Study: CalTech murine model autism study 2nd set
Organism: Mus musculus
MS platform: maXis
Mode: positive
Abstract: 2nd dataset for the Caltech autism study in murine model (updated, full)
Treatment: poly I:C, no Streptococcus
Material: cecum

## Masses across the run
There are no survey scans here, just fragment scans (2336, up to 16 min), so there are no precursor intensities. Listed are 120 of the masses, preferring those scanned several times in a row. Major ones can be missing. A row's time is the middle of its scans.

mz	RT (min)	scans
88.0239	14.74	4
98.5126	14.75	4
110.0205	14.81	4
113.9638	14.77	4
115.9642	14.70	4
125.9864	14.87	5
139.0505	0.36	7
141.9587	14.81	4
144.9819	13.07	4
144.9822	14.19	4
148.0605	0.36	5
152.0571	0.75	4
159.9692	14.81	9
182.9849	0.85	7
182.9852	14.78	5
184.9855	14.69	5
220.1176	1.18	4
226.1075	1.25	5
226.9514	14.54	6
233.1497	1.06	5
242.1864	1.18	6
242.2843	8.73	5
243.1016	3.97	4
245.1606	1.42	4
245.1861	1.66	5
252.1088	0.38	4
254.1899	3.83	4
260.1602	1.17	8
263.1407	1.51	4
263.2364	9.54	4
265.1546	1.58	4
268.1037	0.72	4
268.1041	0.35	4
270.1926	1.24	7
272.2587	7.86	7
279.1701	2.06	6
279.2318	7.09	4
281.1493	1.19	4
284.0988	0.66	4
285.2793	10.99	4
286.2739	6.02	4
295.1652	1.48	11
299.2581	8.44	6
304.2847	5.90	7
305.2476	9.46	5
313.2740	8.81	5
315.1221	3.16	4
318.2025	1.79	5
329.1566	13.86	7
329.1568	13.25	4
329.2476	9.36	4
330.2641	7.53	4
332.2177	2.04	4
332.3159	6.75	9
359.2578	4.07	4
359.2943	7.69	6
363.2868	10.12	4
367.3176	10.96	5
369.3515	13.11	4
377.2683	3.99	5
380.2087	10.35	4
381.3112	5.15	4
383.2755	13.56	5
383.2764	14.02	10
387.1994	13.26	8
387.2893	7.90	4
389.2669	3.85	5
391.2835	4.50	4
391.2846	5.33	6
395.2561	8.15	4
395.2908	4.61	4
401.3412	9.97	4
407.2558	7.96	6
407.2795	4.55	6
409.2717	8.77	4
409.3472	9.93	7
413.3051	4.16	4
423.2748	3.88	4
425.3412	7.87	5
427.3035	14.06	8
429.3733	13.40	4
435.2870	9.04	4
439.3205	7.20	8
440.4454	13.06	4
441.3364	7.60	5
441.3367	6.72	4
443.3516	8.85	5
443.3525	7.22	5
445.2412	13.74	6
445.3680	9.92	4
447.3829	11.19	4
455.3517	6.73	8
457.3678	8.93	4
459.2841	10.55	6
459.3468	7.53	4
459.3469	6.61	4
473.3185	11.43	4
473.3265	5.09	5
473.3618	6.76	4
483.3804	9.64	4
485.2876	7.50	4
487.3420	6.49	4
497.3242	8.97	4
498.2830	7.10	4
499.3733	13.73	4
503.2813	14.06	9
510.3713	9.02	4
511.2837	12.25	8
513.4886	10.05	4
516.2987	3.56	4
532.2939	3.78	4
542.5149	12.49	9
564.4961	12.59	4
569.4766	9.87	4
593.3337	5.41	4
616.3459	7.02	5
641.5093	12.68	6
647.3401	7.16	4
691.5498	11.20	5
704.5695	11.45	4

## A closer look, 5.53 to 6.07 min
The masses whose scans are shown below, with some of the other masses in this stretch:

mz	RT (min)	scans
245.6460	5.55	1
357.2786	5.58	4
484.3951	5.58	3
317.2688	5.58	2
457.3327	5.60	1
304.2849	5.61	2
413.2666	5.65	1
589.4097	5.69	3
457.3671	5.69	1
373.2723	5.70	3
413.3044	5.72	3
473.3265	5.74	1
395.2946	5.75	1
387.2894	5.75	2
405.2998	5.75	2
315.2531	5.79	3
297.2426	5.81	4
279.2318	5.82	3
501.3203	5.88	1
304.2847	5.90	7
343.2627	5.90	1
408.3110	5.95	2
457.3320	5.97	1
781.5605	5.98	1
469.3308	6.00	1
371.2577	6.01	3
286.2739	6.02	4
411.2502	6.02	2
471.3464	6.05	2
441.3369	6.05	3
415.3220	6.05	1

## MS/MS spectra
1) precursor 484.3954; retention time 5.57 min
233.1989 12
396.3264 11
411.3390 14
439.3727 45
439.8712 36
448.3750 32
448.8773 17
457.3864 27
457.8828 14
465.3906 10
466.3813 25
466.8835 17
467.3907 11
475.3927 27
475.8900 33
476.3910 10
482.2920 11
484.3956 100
Neutral losses: HCN to 457.3864, 2 H2O to 448.3750.

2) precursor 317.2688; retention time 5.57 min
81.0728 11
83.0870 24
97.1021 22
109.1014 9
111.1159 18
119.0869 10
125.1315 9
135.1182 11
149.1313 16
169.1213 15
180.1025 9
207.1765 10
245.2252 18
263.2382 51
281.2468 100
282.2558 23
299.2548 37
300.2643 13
Ion formula C18H37O4+; adduct and structure open. This scan alone may not settle the call.

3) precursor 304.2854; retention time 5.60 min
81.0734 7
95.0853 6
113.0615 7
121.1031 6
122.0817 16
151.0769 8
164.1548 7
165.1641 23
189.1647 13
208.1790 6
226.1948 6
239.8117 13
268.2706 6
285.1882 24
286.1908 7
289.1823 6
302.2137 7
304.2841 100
Tentative composition C17H38NO3+. This scan alone may not settle the call.

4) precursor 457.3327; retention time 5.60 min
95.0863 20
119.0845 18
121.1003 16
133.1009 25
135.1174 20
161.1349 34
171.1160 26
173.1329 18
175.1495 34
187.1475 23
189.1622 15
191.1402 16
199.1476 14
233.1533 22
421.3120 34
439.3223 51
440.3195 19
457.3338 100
Tentative composition C29H45O4+. This scan alone may not settle the call.

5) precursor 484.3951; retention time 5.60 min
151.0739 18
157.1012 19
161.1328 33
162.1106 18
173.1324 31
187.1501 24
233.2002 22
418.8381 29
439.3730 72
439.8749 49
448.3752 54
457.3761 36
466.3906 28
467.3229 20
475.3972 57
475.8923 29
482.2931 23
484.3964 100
Neutral losses: 2 H2O to 448.3752, CH3NO to 439.3730. Low-mass fragments fit 173.1324 C13H17+, 161.1328 C12H17+, 157.1012 C12H13+.

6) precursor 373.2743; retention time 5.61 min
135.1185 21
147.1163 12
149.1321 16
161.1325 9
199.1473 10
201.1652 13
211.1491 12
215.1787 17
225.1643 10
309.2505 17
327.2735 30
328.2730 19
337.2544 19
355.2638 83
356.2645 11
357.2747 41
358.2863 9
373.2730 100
Ion formula C24H37O3+; adduct and structure open.

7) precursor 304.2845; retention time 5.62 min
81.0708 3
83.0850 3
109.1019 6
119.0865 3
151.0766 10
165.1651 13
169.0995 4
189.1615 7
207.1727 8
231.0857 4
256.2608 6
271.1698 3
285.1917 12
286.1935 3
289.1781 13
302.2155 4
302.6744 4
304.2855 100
Tentative composition C17H38NO3+. This scan alone may not settle the call.

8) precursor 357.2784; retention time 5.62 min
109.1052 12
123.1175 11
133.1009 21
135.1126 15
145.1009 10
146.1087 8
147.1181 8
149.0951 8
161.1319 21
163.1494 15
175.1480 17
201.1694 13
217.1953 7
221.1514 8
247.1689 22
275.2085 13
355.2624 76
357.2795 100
Ion formula C24H37O2+; adduct and structure open.

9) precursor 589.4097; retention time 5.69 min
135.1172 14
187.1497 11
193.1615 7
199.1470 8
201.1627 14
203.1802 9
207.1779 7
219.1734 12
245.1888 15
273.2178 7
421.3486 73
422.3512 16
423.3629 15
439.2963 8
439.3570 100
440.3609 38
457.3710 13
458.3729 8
Ion formula C35H57O7+; adduct and structure open. This scan alone may not settle the call.

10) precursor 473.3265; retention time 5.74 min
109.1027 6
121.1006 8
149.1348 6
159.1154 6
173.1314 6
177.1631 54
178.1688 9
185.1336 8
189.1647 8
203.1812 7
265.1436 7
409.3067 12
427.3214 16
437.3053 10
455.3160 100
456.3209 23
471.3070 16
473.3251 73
Ion formula C29H45O5+; adduct and structure open.
Peak assignments:
121.1006: C9H13+
177.1631: C13H21+
189.1647: C14H21+
265.1436: C15H21O4+
427.3214: C28H43O3+ (CH2O2 lost)
437.3053: C29H41O3+ (2 H2O lost)
455.3160: C29H43O4+ (H2O lost)
473.3251: precursor

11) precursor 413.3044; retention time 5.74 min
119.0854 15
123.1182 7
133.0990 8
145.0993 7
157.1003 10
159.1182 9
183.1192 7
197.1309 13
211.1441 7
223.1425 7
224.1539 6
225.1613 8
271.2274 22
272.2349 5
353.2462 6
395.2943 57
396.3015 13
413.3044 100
Ion formula C27H41O3+; adduct and structure open. Likely class: Steroids and steroid derivatives.
Peak assignments:
119.0854: C9H11+
157.1003: C12H13+
271.2274: C16H31O3+
353.2462: C24H33O2+ (C3H8O lost)
395.2943: C27H39O2+ (H2O lost)
396.3015: C27H40O2+•
413.3044: precursor
Ranked candidates for C27H40O3 [M+H]+:
Calcipotriol, C=C1C(=CC=C2CCCC3(C)C2CCC3C(C)C=CC(O)C2CC2)CC(O)CC1O, p=0.33
C=C1C(=CC=C2CCCC3(C)C2CCC3C(C)C=C=CC(C)(C)O)CC(O)CC1O, p=0.09
5alpha,8alpha-Epidioxycholesta-6,9(11),22-trien-3beta-ol, CC(C)CC=CC(C)C1CCC2C34C=CC5(CC(O)CCC5(C)C3=CCC12C)OO4, p=0.05
CCC(C)C=CC(C)C1CCC2C34C=CC5(CC(O)CCC5(C)C3=CCC12C)OO4, p=0.04
not listed, p=0.49

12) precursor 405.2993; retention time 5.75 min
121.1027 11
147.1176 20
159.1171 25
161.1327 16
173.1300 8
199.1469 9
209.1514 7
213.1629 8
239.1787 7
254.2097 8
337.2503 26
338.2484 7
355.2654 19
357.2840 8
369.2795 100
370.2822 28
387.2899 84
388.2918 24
Ion formula C25H41O4+; adduct and structure open. This ion alone may not settle the call.
Peak assignments:
147.1176: C11H15+
159.1171: C12H15+
161.1327: C12H17+
213.1629: C16H21+
369.2795: C25H37O2+ (2 H2O lost)
387.2899: C25H39O3+ (H2O lost)

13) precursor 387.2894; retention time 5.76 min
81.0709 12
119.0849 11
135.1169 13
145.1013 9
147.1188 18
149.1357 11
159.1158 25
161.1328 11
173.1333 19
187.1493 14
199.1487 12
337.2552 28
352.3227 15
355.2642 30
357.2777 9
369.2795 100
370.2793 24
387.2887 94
Ion formula C25H39O3+; adduct and structure open. Likely class: Steroids and steroid derivatives. This scan alone may not settle the call.
Peak assignments:
81.0709: C6H9+
119.0849: C9H11+
135.1169: C10H15+
145.1013: C11H13+
161.1328: C12H17+
173.1333: C13H17+
199.1487: C15H19+
355.2642: C24H35O2+ (CH4O lost)
357.2777: C24H37O2+ (CH2O lost)
369.2795: C25H37O2+ (H2O lost)
387.2887: precursor
Ranked candidates for C25H42O5 [M+H-2H2O]+:
COC(=O)CCC(C)C1CCC2C3C(O)C(O)C4CC(O)CCC4(C)C3CCC12C, p=0.07
COC(=O)CCC(C)C1CCC2C3C(O)CC4(O)CC(O)CCC4(C)C3CCC12C, p=0.04
not listed, p=0.89

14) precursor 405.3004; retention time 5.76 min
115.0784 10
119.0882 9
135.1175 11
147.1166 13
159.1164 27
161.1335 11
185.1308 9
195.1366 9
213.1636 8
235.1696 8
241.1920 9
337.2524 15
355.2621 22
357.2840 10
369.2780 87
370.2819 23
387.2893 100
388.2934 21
Ion C25H41O4+, likely [M+H]+ of C25H40O4; structure open. Likely class: Steroids and steroid derivatives.
Peak assignments:
135.1175: C10H15+
147.1166: C11H15+
159.1164: C12H15+
161.1335: C12H17+
213.1636: C16H21+
235.1696: C15H23O2+
337.2524: C24H33O+
355.2621: C24H35O2+
369.2780: C25H37O2+ (2 H2O lost)
387.2893: C25H39O3+ (H2O lost)

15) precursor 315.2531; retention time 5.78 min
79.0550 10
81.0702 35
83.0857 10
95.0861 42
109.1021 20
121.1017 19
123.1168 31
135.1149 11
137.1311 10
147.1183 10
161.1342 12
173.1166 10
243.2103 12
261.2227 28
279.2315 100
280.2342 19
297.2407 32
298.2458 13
Ion formula C18H35O4+; adduct and structure open.
Peak assignments:
79.0550: C6H7+
81.0702: C6H9+
83.0857: C6H11+
95.0861: C7H11+
109.1021: C8H13+
121.1017: C9H13+
123.1168: C9H15+
173.1166: C9H17O3+
243.2103: C18H27+
279.2315: C18H31O2+ (2 H2O lost)

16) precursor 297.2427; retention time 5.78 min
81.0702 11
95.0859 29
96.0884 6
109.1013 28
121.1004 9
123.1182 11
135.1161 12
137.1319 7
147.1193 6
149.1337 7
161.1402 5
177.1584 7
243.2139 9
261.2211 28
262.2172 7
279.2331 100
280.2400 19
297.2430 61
Ion formula C18H33O3+; adduct and structure open.
Peak assignments:
81.0702: C6H9+
95.0859: C7H11+
109.1013: C8H13+
121.1004: C9H13+
135.1161: C10H15+
137.1319: C10H17+
261.2211: C18H29O+ (2 H2O lost)
279.2331: C18H31O2+ (H2O lost)
297.2430: precursor

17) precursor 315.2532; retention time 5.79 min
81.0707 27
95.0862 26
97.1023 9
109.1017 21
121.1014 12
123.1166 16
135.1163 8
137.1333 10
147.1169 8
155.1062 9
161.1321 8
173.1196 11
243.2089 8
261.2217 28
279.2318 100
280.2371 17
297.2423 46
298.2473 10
Ion formula C18H35O4+; adduct and structure open.
Peak assignments:
81.0707: C6H9+
95.0862: C7H11+
109.1017: C8H13+
121.1014: C9H13+
123.1166: C9H15+
135.1163: C10H15+
137.1333: C10H17+
147.1169: C11H15+
155.1062: C9H15O2+
161.1321: C12H17+
261.2217: C18H29O+ (3 H2O lost)
279.2318: C18H31O2+ (2 H2O lost)
297.2423: C18H33O3+ (H2O lost)

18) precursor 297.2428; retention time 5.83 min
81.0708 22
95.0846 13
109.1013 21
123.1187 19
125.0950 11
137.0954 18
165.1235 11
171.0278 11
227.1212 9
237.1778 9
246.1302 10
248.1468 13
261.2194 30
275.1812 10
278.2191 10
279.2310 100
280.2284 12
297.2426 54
Ion formula C18H33O3+; adduct and structure open.
Peak assignments:
81.0708: C6H9+
95.0846: C7H11+
109.1013: C8H13+
137.0954: C9H13O+
279.2310: C18H31O2+ (H2O lost)
297.2426: precursor

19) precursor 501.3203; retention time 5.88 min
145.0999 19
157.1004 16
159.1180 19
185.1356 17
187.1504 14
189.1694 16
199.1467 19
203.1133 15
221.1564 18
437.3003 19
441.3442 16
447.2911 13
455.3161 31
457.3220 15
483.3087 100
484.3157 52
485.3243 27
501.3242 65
Ion formula C30H45O6+; adduct and structure open. This scan alone may not settle the call.

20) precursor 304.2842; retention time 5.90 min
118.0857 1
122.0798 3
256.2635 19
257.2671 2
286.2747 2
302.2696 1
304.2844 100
[M+H]+ of C17H37NO3; a weak lead is N,N-bis(2-hydroxyethyl)tridecan-1-amine oxide, CCCCCCCCCCCCC[N+]([O-])(CCO)CCO or something close to it. Likely class: Organonitrogen compounds.
Peak assignments:
118.0857: C5H12NO2+
256.2635: C16H34NO+ (CH4O2 lost)
286.2747: C17H36NO2+ (H2O lost)
304.2844: precursor
Ranked candidates for C17H37NO3 [M+H]+:
N,N-bis(2-hydroxyethyl)tridecan-1-amine oxide, CCCCCCCCCCCCC[N+]([O-])(CCO)CCO, p=0.40
not listed, p=0.60

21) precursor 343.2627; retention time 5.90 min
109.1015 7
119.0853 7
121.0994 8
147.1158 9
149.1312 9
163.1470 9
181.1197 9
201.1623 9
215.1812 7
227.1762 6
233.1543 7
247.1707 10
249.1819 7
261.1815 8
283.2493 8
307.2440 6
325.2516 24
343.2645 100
Ion formula C23H35O2+; adduct and structure open.

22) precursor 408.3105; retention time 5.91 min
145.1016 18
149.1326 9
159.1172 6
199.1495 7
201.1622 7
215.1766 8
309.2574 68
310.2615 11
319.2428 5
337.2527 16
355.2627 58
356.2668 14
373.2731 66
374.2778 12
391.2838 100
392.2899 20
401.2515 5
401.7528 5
Tentatively 12-Ketolithocholic acid, CC(CCC(=O)O)C1CCC2C3CCC4CC(O)CCC4(C)C3CC(=O)C12C (C24H38O4, [M+NH4]+). Likely class: Steroids and steroid derivatives.
Peak assignments:
145.1016: C11H13+
149.1326: C11H17+
159.1172: C12H15+
309.2574: C23H33+
319.2428: C24H31+
337.2527: C24H33O+
355.2627: C24H35O2+ (2 H2O + NH3 lost)
373.2731: C24H37O3+ (H2O + NH3 lost)
391.2838: C24H39O4+ (NH3 lost)
Ranked candidates for C24H38O4 [M+NH4]+:
12-Ketolithocholic acid, CC(CCC(=O)O)C1CCC2C3CCC4CC(O)CCC4(C)C3CC(=O)C12C, p=0.56
7beta-Hydroxy-12-oxo-5beta-cholan-24-oic Acid, CC(CCC(=O)O)C1CCC2C3C(O)CC4CCCCC4(C)C3CC(=O)C12C, p=0.07
3a,7k-chenodeoxy-cholic-acid, CC(CCC(=O)O)C1CCC2C3C(=O)CC4CC(O)CCC4(C)C3CCC12C, p=0.06
not listed, p=0.31

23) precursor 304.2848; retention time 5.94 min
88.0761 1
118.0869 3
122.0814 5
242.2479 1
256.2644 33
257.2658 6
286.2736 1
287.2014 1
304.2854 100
Ion formula C17H38NO3+; adduct and structure open. Likely class: Organonitrogen compounds.
Peak assignments:
88.0761: C4H10NO+
118.0869: C5H12NO2+
122.0814: C4H12NO3+
256.2644: C16H34NO+ (CH4O2 lost)
286.2736: C17H36NO2+ (H2O lost)
304.2854: precursor

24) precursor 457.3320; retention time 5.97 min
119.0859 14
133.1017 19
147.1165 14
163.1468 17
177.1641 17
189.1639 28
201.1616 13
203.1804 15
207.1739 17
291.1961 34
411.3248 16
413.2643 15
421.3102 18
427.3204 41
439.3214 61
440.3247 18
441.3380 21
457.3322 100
Ion formula C29H45O4+; adduct and structure open.
Peak assignments:
119.0859: C9H11+
133.1017: C10H13+
147.1165: C11H15+
177.1641: C13H21+
189.1639: C14H21+
203.1804: C15H23+
207.1739: C14H23O+
291.1961: C18H27O3+
411.3248: C28H43O2+ (CH2O2 lost)
421.3102: C29H41O2+ (2 H2O lost)
427.3204: C28H43O3+ (CH2O lost)
439.3214: C29H43O3+ (H2O lost)
457.3322: precursor

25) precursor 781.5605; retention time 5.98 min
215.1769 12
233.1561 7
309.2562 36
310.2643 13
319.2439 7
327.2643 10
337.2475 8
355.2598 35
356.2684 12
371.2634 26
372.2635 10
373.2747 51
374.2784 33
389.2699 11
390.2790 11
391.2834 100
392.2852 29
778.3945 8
Appears at about the same time as scan 22, and together they fit one molecule, C24H38O4, as [M+NH4]+ there and [2M+H]+ here. That would make the ion C48H77O8+.

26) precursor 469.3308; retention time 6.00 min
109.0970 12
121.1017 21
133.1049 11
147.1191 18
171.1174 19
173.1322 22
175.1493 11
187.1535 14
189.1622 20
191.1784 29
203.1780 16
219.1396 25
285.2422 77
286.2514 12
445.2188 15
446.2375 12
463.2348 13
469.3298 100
Ion formula C30H45O4+; adduct and structure open.

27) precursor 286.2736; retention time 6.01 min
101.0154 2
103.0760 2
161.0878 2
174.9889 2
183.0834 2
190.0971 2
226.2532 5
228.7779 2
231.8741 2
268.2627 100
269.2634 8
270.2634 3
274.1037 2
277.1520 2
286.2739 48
Ion C17H36NO2+, likely [M+H]+ of C17H35NO2; structure open. This scan alone may not settle the call.
Peak assignments:
226.2532: C15H32N+ (C2H4O2 lost)
268.2627: C17H34NO+ (H2O lost)
286.2739: precursor

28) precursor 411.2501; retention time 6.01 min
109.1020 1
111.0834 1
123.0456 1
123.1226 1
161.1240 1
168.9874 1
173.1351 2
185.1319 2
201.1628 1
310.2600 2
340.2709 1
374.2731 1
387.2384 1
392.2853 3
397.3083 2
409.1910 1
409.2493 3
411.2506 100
Tentative composition C24H36NaO4+.

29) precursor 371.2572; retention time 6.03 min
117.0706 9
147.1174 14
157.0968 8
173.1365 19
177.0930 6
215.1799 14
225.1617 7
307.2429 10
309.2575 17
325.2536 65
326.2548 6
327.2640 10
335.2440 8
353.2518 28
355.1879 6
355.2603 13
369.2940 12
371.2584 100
Ion formula C24H35O3+; adduct and structure open.
Peak assignments:
117.0706: C9H9+
147.1174: C11H15+
215.1799: C16H23+
307.2429: C23H31+ (CH2O2 + H2O lost)
309.2575: C23H33+ (CH2O3 lost)
325.2536: C23H33O+ (CH2O2 lost)
371.2584: precursor

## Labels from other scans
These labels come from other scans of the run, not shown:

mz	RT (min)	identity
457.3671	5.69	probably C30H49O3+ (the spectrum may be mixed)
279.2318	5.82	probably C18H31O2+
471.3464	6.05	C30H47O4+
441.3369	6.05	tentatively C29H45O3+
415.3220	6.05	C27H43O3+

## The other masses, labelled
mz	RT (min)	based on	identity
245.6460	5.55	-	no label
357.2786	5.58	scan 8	probably C24H37O2+
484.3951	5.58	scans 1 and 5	no label
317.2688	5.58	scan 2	probably C18H37O4+
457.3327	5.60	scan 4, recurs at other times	tentatively C29H45O4+ (perhaps background, or a peak's tail)
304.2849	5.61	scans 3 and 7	tentatively C17H38NO3+
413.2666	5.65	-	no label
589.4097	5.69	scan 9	probably C35H57O7+
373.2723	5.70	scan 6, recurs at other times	probably C24H37O3+ (perhaps background, or a peak's tail)
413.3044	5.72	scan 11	C27H41O3+
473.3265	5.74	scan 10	C29H45O5+
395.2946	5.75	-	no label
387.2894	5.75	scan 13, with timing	probably [M+H-H2O]+ of the molecule that gives 405.2998 (C25H40O4)
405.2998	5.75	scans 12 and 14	probably C25H40O4 [M+H]+
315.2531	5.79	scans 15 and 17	C18H35O4+
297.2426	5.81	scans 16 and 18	C18H33O3+
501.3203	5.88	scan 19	probably C30H45O6+
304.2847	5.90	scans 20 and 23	tentatively N,N-bis(2-hydroxyethyl)tridecan-1-amine oxide or an isomer, C17H37NO3 [M+H]+, usually a lab contaminant
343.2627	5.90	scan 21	probably C23H35O2+
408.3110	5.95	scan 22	tentatively 12-Ketolithocholic acid, C24H38O4 [M+NH4]+
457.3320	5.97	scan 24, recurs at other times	C29H45O4+ (perhaps background, or a peak's tail)
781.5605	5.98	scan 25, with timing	probably [2M+H]+ of the molecule that gives 408.3110 (tentatively 12-Ketolithocholic acid)
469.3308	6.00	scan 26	probably C30H45O4+
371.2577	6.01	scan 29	C24H35O3+
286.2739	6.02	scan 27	probably C17H35NO2 [M+H]+
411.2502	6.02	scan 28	tentatively C24H36NaO4+

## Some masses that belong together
- At 5.75 min, 2 masses probably come from one molecule, C25H40O4: 405.2998 [M+H]+ and 387.2894 [M+H-H2O]+.
- At 5.95 min, 2 masses probably come from one molecule, tentatively 12-Ketolithocholic acid (C24H38O4): 408.3110 [M+NH4]+ and 781.5605 [2M+H]+.